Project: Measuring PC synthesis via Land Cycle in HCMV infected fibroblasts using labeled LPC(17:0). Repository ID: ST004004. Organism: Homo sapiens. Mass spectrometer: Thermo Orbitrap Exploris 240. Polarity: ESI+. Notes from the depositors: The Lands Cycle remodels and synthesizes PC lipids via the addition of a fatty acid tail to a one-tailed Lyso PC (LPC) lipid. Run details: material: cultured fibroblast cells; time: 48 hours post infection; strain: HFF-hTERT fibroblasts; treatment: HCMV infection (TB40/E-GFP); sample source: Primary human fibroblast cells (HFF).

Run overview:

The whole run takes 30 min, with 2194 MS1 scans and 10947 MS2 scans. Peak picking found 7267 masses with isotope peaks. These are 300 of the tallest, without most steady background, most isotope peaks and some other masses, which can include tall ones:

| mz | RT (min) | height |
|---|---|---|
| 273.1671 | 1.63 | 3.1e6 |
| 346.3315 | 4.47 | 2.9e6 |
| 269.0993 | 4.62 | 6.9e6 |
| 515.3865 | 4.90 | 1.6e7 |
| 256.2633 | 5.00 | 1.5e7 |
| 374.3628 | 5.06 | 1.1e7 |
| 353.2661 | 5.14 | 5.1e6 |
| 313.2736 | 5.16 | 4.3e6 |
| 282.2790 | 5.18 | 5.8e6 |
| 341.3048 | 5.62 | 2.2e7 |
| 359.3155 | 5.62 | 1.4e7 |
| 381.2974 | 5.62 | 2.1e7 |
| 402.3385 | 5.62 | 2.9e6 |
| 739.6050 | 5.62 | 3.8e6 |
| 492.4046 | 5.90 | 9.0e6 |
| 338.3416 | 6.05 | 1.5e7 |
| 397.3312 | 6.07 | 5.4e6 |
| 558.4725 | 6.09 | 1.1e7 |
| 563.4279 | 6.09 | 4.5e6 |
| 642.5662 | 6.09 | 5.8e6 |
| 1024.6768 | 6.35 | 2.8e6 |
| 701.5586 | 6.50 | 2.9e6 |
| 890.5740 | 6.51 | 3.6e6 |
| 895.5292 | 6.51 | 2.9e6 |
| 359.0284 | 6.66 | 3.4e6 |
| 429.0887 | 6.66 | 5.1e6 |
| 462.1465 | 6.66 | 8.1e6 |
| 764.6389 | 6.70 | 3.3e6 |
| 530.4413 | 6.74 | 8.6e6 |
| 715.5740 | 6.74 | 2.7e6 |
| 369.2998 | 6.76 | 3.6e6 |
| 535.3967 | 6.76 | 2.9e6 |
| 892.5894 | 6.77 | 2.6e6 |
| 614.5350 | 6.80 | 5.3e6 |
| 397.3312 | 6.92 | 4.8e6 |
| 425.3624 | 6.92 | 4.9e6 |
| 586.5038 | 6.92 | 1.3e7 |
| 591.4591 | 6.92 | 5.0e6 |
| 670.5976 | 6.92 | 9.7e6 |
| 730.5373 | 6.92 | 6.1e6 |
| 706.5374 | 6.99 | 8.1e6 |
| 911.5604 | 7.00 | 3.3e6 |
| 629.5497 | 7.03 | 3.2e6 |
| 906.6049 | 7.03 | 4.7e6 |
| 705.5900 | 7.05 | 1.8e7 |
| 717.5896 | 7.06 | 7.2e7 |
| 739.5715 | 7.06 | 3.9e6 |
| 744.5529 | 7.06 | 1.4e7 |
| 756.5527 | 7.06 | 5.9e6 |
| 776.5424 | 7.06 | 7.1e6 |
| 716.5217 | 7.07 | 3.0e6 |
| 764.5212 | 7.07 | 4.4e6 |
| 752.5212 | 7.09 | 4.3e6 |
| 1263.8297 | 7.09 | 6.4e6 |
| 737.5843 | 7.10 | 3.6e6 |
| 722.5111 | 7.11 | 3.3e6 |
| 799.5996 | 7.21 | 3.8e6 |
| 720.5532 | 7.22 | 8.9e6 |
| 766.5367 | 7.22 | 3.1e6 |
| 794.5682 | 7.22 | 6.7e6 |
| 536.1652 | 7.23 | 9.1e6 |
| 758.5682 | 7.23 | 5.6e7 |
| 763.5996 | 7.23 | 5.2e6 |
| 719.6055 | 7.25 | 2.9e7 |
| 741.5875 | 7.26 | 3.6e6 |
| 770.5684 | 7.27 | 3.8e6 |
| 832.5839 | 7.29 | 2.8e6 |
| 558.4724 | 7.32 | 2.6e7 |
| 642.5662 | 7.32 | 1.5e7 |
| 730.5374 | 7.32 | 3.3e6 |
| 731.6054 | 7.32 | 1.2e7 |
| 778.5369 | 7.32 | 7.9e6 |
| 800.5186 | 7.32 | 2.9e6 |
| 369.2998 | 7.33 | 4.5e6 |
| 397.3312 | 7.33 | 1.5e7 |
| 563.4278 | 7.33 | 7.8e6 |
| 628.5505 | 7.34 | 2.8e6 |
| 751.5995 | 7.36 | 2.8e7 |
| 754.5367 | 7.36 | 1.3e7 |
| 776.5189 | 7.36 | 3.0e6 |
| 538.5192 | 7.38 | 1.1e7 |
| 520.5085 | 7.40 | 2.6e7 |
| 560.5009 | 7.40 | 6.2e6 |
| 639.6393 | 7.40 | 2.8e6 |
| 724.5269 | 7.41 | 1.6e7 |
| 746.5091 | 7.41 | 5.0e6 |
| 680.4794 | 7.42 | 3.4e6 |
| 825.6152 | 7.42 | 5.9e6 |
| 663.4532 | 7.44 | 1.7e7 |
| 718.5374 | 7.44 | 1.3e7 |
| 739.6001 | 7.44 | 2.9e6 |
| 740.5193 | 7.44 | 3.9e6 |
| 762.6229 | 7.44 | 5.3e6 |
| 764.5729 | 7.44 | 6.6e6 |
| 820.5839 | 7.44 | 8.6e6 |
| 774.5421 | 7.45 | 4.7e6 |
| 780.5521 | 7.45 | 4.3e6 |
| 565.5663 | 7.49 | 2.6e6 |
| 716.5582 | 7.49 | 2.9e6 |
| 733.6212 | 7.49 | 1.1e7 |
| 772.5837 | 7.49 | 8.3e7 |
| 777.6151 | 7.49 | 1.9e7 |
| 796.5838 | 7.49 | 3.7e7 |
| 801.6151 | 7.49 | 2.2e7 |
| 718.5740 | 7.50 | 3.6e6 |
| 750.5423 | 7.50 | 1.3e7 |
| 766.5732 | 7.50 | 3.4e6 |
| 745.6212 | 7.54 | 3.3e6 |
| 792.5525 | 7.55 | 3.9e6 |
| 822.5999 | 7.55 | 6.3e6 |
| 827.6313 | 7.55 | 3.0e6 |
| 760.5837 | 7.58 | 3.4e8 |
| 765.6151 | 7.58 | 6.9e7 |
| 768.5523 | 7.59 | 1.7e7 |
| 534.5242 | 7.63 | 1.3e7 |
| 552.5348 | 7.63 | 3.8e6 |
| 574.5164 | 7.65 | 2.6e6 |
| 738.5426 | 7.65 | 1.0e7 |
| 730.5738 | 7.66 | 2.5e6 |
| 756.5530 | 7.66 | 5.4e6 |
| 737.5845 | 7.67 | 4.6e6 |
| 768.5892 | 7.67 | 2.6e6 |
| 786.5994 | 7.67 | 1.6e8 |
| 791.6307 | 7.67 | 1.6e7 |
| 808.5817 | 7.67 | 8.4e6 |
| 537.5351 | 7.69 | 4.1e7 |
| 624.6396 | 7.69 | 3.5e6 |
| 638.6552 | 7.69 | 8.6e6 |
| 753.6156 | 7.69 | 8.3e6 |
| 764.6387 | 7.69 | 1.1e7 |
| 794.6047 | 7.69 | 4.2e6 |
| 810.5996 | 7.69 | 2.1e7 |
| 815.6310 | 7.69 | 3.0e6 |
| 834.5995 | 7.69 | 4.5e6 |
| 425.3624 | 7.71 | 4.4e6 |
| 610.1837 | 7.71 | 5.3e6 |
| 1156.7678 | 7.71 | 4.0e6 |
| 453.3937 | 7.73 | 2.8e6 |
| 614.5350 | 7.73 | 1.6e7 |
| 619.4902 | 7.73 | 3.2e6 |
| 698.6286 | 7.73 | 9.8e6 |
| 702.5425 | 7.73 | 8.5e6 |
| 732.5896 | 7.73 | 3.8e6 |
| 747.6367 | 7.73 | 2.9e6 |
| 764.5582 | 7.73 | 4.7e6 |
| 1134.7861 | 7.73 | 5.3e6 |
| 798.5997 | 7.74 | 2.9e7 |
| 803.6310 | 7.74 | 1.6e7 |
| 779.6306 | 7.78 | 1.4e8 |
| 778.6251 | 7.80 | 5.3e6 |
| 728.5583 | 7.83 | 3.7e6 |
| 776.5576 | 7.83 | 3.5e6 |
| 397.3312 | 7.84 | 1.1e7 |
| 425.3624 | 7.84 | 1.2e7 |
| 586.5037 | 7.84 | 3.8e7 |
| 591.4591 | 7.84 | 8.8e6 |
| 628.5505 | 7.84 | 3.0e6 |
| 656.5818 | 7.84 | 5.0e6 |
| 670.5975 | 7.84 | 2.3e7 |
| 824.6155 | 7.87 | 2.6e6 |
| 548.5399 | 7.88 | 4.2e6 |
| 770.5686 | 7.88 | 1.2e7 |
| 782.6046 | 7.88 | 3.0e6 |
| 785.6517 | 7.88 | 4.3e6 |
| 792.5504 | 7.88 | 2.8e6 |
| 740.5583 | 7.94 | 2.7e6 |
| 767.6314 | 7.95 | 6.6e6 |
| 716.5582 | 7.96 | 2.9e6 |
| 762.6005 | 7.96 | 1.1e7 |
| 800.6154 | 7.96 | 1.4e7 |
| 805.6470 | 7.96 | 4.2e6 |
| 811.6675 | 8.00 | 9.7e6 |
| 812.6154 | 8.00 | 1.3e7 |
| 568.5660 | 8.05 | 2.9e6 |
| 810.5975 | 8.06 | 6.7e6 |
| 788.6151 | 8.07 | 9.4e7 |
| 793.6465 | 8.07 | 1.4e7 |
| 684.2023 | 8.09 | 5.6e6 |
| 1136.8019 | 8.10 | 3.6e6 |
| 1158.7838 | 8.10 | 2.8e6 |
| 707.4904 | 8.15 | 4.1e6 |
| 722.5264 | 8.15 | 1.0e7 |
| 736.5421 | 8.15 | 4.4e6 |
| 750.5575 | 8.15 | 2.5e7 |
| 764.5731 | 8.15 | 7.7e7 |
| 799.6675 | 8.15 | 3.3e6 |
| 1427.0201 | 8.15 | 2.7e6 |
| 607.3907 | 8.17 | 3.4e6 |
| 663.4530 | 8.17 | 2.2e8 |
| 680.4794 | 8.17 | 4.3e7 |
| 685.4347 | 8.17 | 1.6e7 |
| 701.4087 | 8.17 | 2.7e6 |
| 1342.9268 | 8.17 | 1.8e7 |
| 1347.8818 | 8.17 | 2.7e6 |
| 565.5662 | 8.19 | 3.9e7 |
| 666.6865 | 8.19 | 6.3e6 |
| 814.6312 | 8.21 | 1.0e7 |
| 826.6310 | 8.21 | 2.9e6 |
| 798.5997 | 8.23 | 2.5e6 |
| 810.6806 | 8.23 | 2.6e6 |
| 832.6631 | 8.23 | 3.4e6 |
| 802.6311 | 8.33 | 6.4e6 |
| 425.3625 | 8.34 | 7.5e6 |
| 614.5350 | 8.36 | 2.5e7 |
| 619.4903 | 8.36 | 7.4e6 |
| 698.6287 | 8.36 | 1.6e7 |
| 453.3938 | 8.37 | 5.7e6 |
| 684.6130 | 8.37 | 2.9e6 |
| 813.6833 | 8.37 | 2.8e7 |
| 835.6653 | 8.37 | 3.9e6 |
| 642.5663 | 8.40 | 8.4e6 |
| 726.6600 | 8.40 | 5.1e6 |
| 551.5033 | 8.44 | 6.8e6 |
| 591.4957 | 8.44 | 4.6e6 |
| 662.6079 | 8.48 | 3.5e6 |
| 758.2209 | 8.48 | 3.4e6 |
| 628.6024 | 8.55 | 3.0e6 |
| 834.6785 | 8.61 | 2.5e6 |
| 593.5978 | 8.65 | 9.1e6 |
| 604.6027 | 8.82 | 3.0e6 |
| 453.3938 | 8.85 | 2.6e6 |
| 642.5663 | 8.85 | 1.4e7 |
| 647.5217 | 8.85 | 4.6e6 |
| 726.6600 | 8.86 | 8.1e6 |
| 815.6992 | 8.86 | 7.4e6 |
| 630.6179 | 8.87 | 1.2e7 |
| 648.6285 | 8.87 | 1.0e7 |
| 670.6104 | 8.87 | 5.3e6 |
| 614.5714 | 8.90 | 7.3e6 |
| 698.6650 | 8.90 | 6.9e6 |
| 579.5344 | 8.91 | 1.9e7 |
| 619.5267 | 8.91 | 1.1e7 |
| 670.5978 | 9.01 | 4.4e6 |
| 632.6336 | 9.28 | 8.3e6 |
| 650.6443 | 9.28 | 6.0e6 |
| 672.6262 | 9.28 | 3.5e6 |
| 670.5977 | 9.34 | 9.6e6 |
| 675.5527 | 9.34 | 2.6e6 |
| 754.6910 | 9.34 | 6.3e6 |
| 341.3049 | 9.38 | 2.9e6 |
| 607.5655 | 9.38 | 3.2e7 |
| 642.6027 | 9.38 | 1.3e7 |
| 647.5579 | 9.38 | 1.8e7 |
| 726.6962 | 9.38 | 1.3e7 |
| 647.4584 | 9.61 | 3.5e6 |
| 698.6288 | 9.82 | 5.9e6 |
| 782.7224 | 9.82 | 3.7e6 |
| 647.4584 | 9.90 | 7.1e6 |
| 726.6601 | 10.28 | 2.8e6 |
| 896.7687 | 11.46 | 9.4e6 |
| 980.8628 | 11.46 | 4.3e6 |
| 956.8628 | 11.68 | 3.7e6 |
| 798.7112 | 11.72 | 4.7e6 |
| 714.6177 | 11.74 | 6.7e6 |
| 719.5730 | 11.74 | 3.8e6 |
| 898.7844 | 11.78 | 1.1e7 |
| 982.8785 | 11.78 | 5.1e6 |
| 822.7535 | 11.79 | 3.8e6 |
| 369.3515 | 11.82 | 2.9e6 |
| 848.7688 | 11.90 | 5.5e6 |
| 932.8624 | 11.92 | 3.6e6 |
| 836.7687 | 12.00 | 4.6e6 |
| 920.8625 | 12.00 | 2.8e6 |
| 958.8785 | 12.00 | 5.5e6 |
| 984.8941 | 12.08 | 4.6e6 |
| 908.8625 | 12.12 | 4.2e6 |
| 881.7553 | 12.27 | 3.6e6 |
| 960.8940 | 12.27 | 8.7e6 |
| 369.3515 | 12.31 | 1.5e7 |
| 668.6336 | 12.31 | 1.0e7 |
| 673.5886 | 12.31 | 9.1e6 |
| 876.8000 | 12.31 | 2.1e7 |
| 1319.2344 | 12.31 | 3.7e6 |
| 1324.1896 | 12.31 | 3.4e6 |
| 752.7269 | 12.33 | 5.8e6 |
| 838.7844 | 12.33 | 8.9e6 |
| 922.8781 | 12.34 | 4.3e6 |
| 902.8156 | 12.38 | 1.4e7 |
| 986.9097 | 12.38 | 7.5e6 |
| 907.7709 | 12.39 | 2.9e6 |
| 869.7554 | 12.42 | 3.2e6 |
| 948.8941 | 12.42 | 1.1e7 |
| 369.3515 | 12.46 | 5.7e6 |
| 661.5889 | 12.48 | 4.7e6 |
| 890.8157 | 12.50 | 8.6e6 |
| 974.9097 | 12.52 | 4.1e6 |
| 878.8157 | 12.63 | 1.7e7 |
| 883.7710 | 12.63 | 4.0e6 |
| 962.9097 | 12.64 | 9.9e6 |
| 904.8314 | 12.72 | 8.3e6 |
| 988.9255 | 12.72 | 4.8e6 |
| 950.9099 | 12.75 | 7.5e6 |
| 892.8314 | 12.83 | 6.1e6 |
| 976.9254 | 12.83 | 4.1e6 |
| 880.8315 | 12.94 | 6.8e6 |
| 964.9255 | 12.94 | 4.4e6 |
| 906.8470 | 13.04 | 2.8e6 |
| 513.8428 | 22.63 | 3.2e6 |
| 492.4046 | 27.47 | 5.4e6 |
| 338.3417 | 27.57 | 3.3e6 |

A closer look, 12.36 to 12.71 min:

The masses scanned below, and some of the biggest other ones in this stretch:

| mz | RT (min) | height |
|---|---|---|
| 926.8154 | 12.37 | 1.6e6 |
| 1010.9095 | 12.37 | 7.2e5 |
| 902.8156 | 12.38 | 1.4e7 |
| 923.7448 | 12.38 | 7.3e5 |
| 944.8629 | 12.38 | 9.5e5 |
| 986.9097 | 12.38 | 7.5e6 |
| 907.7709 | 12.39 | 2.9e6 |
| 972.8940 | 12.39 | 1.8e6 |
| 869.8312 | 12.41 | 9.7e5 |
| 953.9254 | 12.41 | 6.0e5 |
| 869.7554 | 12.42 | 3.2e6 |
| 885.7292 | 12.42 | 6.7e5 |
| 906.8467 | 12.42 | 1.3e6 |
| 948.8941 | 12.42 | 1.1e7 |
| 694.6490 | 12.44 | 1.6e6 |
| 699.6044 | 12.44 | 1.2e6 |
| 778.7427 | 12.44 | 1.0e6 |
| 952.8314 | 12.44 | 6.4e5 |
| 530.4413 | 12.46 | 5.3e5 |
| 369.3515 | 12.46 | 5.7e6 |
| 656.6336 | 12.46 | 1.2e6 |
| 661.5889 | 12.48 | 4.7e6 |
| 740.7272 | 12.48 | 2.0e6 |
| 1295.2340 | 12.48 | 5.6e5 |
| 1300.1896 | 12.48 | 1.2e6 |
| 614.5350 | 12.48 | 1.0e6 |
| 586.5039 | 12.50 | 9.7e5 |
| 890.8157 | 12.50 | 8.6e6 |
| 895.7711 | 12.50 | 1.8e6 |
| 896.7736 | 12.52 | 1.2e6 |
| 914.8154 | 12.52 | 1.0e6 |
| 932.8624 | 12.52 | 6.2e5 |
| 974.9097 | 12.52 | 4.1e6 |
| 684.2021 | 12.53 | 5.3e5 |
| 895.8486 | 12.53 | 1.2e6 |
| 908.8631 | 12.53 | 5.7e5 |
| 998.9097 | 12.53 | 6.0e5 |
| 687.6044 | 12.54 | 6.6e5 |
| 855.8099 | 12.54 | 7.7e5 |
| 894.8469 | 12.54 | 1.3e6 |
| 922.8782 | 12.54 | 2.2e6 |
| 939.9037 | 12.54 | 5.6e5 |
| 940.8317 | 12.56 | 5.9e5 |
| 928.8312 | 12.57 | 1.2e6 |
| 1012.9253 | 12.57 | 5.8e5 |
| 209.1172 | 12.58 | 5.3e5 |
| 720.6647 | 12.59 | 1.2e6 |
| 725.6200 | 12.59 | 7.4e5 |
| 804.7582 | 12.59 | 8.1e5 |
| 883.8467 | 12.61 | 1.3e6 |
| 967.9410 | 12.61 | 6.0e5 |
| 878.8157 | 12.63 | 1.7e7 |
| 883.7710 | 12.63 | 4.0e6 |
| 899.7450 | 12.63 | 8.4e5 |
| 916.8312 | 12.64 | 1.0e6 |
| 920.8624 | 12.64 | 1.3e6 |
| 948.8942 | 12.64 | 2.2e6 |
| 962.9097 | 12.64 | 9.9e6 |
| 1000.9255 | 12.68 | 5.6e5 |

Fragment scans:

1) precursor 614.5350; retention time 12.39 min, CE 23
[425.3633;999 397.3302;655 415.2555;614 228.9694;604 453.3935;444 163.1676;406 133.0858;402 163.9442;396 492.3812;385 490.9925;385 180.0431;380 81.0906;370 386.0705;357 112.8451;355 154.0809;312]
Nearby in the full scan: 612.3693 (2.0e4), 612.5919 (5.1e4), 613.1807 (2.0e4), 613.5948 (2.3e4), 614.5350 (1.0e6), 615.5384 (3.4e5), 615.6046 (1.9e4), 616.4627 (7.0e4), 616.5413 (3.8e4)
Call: Likely formula C36H68O6 ([M+NH4]+, ion C36H72NO6+). Some main peaks are unassigned, so the spectrum may be mixed.

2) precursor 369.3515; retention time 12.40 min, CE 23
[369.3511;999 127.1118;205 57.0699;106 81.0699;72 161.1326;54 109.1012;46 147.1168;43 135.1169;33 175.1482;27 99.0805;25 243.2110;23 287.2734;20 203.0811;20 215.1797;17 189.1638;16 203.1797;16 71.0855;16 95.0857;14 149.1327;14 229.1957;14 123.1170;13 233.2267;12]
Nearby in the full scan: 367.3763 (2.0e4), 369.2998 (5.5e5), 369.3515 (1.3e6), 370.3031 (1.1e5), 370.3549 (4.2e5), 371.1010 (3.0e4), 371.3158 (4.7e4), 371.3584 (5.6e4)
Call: Composition C27H45+; not identified further.
Peak assignments: 57.0699 = C4H9+; 71.0855 = C5H11+; 81.0699 = C6H9+; 95.0857 = C7H11+; 109.1012 = C8H13+; 123.1170 = C9H15+; 135.1169 = C10H15+; 147.1168 = C11H15+; 149.1327 = C11H17+; 161.1326 = C12H17+; 175.1482 = C13H19+; 189.1638 = C14H21+; 203.1797 = C15H23+; 215.1797 = C16H23+; 229.1957 = C17H25+; 233.2267 = C17H29+; 243.2110 = C18H27+; 287.2734 = C21H35+; 369.3511 = precursor

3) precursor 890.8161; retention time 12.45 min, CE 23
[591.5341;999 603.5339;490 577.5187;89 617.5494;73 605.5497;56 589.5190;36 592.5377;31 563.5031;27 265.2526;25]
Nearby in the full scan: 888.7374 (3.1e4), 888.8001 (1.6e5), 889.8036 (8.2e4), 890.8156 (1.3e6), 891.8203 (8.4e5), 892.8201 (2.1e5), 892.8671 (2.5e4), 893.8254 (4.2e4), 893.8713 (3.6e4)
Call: triacylglycerol; TG 53:2; C56H104O6; [M+NH4]+.
Peak assignments: 577.5187 = C37H69O4+; 591.5341 = C38H71O4+; 603.5339 = C39H71O4+; 605.5497 = C39H73O4+; 617.5494 = C40H73O4+

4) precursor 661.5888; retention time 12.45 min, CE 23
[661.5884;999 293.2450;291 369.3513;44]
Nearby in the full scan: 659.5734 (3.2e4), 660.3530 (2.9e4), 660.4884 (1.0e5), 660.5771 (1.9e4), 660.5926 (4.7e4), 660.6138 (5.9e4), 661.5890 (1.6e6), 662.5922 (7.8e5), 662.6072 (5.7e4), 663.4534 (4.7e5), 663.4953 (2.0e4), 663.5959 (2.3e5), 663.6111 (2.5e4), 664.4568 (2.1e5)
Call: Tentatively CCCCCCCCCCCCCCCCC(=O)OC1CCC2(C)C(=CCC3C2CCC2(C)C(C(C)CCCC(C)C)CCC32)C1 or a related isomer (C44H78O2, [M+Na]+). This ion alone may not settle the call.
Peak assignments: 293.2450 = C17H34NaO2+; 369.3513 = C27H45+; 661.5884 = precursor

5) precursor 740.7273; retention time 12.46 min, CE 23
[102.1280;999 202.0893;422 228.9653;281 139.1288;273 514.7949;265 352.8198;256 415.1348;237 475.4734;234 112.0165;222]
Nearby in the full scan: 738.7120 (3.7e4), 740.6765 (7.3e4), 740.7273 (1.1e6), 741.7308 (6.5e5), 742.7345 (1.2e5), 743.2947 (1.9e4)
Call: Tentative composition C50H94NO2+. Some main peaks are unassigned, so the spectrum may be mixed.

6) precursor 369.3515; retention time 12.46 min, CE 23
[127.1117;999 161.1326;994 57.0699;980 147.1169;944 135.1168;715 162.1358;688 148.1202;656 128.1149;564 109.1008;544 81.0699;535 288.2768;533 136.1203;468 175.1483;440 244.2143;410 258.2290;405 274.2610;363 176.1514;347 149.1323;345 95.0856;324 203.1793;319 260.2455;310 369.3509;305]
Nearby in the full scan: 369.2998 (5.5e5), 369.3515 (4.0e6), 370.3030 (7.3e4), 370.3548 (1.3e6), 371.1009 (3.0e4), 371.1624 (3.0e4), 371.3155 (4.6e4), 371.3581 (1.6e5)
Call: Appears at about the same time as scan 4, which has this ion among its fragments, so it may be a piece formed before the scan. Without that clue: Composition C27H45+; not identified further. A better scan would help confirm this.
Peak assignments: 57.0699 = C4H9+; 81.0699 = C6H9+; 95.0856 = C7H11+; 109.1008 = C8H13+; 135.1168 = C10H15+; 147.1169 = C11H15+; 149.1323 = C11H17+; 161.1326 = C12H17+; 175.1483 = C13H19+; 203.1793 = C15H23+; 369.3509 = precursor
Structure candidates, most likely first: Cholesterol, CC(C)CCCC(C)C1CCC2C3CC=C4CC(O)CCC4(C)C3CCC12C as [M+H-H2O]+ 0.18; CCCCCCC(C)C1CCC2C3CC=C4CC(O)CCC4(C)C3CCC12C as [M+H-H2O]+ 0.15; 5-beta-cholestan-3-beta,6-beta-diol, CC(C)CCCC(C)C1CCC2C3CC(O)C4CC(O)CCC4(C)C3CCC12C as [M+H-2H2O]+ 0.08; CC(CCC(C)(C)C)C1CCC2C3CC=C4CC(O)CCC4(C)C3CCC12C as [M+H-H2O]+ 0.08; CC(CCC(C)(C)C)C1CCC2C3CC(O)C4CC(O)CCC4(C)C3CCC12C as [M+H-2H2O]+ 0.05; none of these 0.46

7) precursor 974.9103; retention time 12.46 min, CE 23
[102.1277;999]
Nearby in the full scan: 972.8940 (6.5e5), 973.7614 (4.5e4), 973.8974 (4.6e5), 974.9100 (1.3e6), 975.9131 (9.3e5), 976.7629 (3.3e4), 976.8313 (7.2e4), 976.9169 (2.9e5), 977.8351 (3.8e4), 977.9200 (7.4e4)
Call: Tentative composition C62H120NO6+. A better scan would help confirm this.

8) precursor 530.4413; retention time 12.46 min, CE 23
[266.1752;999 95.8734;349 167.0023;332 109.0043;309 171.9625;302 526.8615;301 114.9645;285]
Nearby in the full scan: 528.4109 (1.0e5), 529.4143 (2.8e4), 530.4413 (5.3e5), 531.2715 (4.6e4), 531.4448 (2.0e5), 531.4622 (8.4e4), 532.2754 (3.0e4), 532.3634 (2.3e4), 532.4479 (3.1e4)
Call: Tentative composition C30H60NO6+. A better scan would help confirm this. Some main peaks are unassigned, so the spectrum may be mixed.

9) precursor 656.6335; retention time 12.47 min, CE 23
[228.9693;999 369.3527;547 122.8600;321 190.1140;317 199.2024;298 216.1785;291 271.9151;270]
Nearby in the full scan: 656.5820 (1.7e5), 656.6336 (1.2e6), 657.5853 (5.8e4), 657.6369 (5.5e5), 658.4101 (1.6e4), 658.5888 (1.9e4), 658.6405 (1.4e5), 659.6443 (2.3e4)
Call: Elutes with scan 4, and together they fit one molecule, C44H78O2, as [M+Na]+ there and [M+NH4]+ here. Level 3: CE 17:0 | C44H78O2 | [M+NH4]+.

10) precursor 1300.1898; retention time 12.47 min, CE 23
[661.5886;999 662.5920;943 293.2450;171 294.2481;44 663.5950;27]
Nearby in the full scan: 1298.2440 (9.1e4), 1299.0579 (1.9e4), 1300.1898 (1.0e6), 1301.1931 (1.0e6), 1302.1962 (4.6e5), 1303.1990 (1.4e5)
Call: Comes out with scan 9, and the two masses fit one molecule, C44H78O2, as [M+NH4]+ there and [2M+Na]+ here. The ion is then C88H156NaO4+.

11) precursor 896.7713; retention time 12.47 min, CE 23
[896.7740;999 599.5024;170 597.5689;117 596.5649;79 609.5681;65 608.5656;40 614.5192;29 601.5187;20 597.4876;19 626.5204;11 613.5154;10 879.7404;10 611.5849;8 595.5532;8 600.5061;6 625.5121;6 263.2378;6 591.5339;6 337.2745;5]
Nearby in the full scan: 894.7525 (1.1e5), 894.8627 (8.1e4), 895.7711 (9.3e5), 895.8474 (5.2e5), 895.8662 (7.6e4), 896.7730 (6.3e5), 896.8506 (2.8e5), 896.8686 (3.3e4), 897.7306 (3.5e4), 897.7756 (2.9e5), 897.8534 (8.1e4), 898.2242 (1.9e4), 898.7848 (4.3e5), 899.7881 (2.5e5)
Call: Tentative composition C57H102NO6+.
Peak assignments: 597.4876 = C39H65O4+; 599.5024 = C39H67O4+; 601.5187 = C39H69O4+; 896.7740 = precursor

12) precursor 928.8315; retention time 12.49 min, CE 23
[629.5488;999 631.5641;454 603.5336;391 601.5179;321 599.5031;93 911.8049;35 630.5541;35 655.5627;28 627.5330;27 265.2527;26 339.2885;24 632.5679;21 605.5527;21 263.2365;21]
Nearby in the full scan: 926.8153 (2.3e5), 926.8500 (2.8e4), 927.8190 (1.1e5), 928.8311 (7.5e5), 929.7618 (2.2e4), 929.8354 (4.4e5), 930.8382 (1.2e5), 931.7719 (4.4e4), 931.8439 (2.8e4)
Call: triacylglycerol; TG 56:4; C59H106O6; [M+NH4]+.
Peak assignments: 599.5031 = C39H67O4+; 601.5179 = C39H69O4+; 603.5336 = C39H71O4+; 629.5488 = C41H73O4+; 631.5641 = C41H75O4+

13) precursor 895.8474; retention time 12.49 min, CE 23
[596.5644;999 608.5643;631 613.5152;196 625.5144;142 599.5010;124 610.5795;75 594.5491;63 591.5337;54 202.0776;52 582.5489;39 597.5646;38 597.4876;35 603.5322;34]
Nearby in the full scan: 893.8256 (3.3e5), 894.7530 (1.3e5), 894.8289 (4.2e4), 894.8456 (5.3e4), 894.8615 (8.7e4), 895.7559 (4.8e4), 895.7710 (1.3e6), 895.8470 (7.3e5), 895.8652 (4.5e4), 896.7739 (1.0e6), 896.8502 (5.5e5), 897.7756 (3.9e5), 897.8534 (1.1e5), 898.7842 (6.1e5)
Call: Tentative composition C56H112NO6+. The selected precursor is its M+1 isotope peak. The spectrum may be mixed.

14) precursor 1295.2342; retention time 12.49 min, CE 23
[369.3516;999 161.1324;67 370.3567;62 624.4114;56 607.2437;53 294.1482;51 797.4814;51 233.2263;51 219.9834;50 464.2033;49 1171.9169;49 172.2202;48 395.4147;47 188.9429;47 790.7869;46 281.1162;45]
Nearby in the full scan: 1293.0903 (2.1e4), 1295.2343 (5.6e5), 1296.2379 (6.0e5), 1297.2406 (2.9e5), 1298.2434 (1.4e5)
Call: Tentatively CCCCCCCCCCCCCCCCC(=O)OC1CCC2(C)C(=CCC3C2CCC2(C)C(C(C)CCCC(C)C)CCC32)C1 or a related isomer (C44H78O2, [2M+NH4]+). This ion alone may not settle the call.
Peak assignments: 161.1324 = C12H17+; 233.2263 = C17H29+; 281.1162 = C18H17O3+; 294.1482 = C19H20NO2+; 369.3516 = C27H45+

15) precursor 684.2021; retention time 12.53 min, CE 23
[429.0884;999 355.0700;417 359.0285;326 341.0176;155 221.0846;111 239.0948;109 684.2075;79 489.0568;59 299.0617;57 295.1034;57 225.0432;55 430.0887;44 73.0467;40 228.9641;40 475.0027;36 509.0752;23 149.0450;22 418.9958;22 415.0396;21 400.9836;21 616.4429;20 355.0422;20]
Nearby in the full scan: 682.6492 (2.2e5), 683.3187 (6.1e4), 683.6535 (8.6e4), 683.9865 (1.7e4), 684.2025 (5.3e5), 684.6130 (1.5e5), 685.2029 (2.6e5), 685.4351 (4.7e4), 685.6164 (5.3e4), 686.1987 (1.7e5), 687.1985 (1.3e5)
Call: Likely siloxane background ion.

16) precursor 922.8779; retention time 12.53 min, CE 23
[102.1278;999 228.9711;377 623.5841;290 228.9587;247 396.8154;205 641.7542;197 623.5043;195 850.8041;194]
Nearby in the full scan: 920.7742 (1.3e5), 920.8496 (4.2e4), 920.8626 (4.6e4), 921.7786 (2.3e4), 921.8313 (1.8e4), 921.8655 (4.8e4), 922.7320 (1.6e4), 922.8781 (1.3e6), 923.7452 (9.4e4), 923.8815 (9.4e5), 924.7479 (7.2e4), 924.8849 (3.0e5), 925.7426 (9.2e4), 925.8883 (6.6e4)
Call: Tentative composition C58H116NO6+.

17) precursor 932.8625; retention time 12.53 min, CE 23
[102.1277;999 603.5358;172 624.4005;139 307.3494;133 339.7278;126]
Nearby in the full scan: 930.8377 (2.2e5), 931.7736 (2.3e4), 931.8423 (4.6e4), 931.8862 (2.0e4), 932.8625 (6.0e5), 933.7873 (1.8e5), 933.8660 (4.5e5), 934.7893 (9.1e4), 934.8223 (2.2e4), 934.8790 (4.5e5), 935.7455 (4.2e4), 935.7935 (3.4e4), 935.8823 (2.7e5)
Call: Composition C59H114NO6+; not identified further. Likely class: Glycerolipids.
Peak assignments: 603.5358 = C39H71O4+

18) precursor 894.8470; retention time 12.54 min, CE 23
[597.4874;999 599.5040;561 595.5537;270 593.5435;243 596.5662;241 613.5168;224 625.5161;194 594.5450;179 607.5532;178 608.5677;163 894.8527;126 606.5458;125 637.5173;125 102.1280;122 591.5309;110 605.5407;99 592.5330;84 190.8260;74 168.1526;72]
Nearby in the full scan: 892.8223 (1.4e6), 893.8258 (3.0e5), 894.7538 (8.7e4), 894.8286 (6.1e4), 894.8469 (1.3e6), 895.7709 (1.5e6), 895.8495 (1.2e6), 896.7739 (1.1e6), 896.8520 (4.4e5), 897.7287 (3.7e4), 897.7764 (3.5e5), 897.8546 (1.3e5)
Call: Tentative composition C56H112NO6+. Some main peaks are unassigned, so the spectrum may be mixed.

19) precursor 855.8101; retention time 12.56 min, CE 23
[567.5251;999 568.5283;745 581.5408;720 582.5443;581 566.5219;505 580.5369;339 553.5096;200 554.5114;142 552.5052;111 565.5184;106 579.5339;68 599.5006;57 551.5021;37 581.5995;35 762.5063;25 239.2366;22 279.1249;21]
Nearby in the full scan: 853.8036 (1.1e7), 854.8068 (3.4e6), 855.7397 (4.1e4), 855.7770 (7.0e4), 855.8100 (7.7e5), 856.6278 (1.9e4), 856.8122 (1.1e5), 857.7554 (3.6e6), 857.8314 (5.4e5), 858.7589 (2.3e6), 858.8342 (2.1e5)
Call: Composition C52H107N2O6+; not identified further. This ion alone may not settle the call.

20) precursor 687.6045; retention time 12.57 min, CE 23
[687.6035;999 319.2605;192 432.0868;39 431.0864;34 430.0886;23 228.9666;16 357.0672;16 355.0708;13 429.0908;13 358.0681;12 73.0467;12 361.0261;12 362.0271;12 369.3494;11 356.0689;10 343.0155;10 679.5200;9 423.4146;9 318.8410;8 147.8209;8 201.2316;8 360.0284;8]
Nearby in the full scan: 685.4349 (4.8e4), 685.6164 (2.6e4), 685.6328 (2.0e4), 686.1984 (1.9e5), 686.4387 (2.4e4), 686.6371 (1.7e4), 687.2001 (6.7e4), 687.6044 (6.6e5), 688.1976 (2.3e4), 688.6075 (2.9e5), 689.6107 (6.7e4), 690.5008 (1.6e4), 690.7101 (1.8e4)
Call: Tentatively the lipid CE 19:1 (C46H80O2, [M+Na]+).
Peak assignments: 319.2605 = C19H36NaO2+; 687.6035 = precursor

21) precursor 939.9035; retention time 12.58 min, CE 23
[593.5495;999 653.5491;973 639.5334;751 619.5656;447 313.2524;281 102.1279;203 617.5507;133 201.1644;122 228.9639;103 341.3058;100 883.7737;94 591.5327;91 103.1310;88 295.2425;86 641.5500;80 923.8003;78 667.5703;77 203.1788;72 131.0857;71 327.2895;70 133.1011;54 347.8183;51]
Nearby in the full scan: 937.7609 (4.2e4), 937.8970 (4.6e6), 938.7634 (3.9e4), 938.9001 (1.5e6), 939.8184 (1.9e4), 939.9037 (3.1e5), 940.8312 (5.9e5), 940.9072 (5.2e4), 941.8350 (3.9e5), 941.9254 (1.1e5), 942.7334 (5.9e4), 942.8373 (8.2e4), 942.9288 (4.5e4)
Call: Tentative composition C58H119N2O6+. This ion alone may not settle the call.

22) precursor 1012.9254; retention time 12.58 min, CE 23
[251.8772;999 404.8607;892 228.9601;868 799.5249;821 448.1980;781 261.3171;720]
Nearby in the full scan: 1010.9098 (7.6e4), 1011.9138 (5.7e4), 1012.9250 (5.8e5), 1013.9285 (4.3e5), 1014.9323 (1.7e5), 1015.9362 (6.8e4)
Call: Tentative composition C65H122NO6+. Some main peaks are unassigned, so the spectrum may be mixed.

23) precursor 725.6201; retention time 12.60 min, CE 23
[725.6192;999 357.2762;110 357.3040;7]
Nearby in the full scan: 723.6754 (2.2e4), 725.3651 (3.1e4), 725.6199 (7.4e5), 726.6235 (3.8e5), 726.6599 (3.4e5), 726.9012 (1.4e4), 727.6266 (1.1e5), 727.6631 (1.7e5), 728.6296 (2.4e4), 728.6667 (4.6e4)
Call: Likely the lipid CE 22:3 (C49H82O2, [M+Na]+). This ion alone may not settle the call.
Peak assignments: 357.2762 = C22H38NaO2+; 725.6192 = precursor

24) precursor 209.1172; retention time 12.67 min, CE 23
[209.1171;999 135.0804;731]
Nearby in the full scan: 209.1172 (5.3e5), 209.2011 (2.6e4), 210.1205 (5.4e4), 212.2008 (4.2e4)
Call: Likely formula C12H16O3 ([M+H]+, ion C12H17O3+).
Peak assignments: 135.0804 = C9H11O+; 209.1171 = precursor

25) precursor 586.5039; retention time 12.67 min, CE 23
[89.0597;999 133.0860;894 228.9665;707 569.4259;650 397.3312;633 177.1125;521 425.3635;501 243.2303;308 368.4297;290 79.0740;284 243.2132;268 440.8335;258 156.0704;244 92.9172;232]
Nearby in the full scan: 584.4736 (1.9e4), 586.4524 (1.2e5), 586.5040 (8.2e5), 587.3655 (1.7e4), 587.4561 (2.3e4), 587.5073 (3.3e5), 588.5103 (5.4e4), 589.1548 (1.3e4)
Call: Tentative composition C34H68NO6+.
Peak assignments: 397.3312 = C24H45O4+; 425.3635 = C26H49O4+

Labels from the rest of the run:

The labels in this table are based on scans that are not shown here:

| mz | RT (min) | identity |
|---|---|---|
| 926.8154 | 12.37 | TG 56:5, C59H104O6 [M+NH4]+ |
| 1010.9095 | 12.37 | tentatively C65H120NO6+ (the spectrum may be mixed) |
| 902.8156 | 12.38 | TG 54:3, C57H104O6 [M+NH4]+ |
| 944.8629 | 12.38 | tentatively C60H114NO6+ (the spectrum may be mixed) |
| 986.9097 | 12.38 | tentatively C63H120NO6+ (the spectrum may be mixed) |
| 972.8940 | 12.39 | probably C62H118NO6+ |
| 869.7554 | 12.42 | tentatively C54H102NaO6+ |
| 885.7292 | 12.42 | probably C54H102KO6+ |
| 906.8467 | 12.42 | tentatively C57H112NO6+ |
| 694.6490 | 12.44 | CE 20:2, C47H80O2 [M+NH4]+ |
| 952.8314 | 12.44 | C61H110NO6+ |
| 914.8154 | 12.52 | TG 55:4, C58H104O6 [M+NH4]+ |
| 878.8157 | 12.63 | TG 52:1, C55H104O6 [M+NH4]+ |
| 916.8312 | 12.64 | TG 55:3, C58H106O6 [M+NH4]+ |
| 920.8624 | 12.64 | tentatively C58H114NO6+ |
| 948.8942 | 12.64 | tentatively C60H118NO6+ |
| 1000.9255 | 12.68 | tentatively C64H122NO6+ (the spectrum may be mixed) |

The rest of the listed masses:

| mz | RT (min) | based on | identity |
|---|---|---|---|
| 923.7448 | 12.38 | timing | probably [M+K]+ of the molecule that gives 902.8156 (TG 54:3) |
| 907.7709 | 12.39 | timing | probably [M+Na]+ of the molecule that gives 902.8156 (TG 54:3) |
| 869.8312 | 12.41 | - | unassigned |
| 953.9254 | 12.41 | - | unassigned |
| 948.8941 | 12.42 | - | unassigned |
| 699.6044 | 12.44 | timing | probably [M+Na]+ of the molecule that gives 694.6490 (CE 20:2) |
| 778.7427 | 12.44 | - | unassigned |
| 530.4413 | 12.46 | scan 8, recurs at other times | tentatively C30H60NO6+ (the spectrum may be mixed) (perhaps background, or a peak's tail) |
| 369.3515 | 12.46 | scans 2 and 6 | C27H45+ |
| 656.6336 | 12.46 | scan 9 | CE 17:0, C44H78O2 [M+NH4]+ |
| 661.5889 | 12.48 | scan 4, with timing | tentatively CCCCCCCCCCCCCCCCC(=O)OC1CCC2(C)C(=CCC3C2CCC2(C)C(C(C)CCCC(C)C)CCC32)C1 or an isomer, C44H78O2 [M+Na]+, often an added standard, though it may just be [M+Na]+ of the molecule that gives 656.6336 (CE 17:0) |
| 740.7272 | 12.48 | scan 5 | tentatively C50H94NO2+ (the spectrum may be mixed) |
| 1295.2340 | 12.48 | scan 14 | tentatively CCCCCCCCCCCCCCCCC(=O)OC1CCC2(C)C(=CCC3C2CCC2(C)C(C(C)CCCC(C)C)CCC32)C1 or an isomer, C44H78O2 [2M+NH4]+, often an added standard |
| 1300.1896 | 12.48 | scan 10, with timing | probably [2M+Na]+ of the molecule that gives 656.6336 (CE 17:0) |
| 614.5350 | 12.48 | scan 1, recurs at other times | probably C36H68O6 [M+NH4]+ (the spectrum may be mixed) (perhaps background, or a peak's tail) |
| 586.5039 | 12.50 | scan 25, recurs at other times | tentatively C34H68NO6+ (perhaps background, or a peak's tail) |
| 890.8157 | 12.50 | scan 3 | TG 53:2, C56H104O6 [M+NH4]+ |
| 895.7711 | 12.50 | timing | probably [M+Na]+ of the molecule that gives 890.8157 (TG 53:2) |
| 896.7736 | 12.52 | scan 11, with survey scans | probably an isotope peak of 895.7711, and not the ion that its scan alone suggests |
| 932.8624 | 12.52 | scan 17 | C59H114NO6+ |
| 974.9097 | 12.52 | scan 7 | tentatively C62H120NO6+ |
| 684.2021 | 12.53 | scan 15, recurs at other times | probably a siloxane background ion (perhaps background, or a peak's tail) |
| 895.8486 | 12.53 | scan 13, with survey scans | probably an isotope peak of 894.8469 |
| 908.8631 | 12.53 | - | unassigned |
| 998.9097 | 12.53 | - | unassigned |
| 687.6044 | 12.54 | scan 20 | tentatively CE 19:1, C46H80O2 [M+Na]+ |
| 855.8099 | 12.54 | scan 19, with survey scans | probably an isotope peak of 852.8001, and not the ion that its scan alone suggests |
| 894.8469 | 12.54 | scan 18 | tentatively C56H112NO6+ (the spectrum may be mixed) |
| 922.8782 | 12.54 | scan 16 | tentatively C58H116NO6+ |
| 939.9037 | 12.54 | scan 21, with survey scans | probably an isotope peak of 936.8937, and not the ion that its scan alone suggests |
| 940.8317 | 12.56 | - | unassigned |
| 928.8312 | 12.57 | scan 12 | TG 56:4, C59H106O6 [M+NH4]+ |
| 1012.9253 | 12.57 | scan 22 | tentatively C65H122NO6+ (the spectrum may be mixed) |
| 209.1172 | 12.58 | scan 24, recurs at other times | probably C12H16O3 [M+H]+ (perhaps background, or a peak's tail) |
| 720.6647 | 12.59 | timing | probably [M+NH4]+ of the molecule that gives 725.6200 (likely CE 22:3) |
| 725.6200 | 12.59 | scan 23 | likely CE 22:3, C49H82O2 [M+Na]+ |
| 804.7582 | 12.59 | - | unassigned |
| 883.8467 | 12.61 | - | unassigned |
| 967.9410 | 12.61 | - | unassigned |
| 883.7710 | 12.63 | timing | probably [M+Na]+ of the molecule that gives 878.8157 (TG 52:1) |
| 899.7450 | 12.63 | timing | probably [M+K]+ of the molecule that gives 878.8157 (TG 52:1) |
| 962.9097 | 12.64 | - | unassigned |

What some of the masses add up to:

- At 12.38 min, 3 masses probably come from one molecule, TG 54:3 (C57H104O6): 902.8156 [M+NH4]+, 907.7709 [M+Na]+ and 923.7448 [M+K]+.
- At 12.44 min, 2 masses probably come from one molecule, CE 20:2 (C47H80O2): 694.6490 [M+NH4]+ and 699.6044 [M+Na]+.
- At 12.46 min, 2 masses probably come from one molecule, CE 17:0 (C44H78O2): 656.6336 [M+NH4]+ and 1300.1896 [2M+Na]+.
- At 12.50 min, 2 masses probably come from one molecule, TG 53:2 (C56H104O6): 890.8157 [M+NH4]+ and 895.7711 [M+Na]+.
- At 12.59 min, 2 masses probably come from one molecule, likely CE 22:3 (C49H82O2): 725.6200 [M+Na]+ and 720.6647 [M+NH4]+.
- At 12.63 min, 3 masses probably come from one molecule, TG 52:1 (C55H104O6): 878.8157 [M+NH4]+, 883.7710 [M+Na]+ and 899.7450 [M+K]+.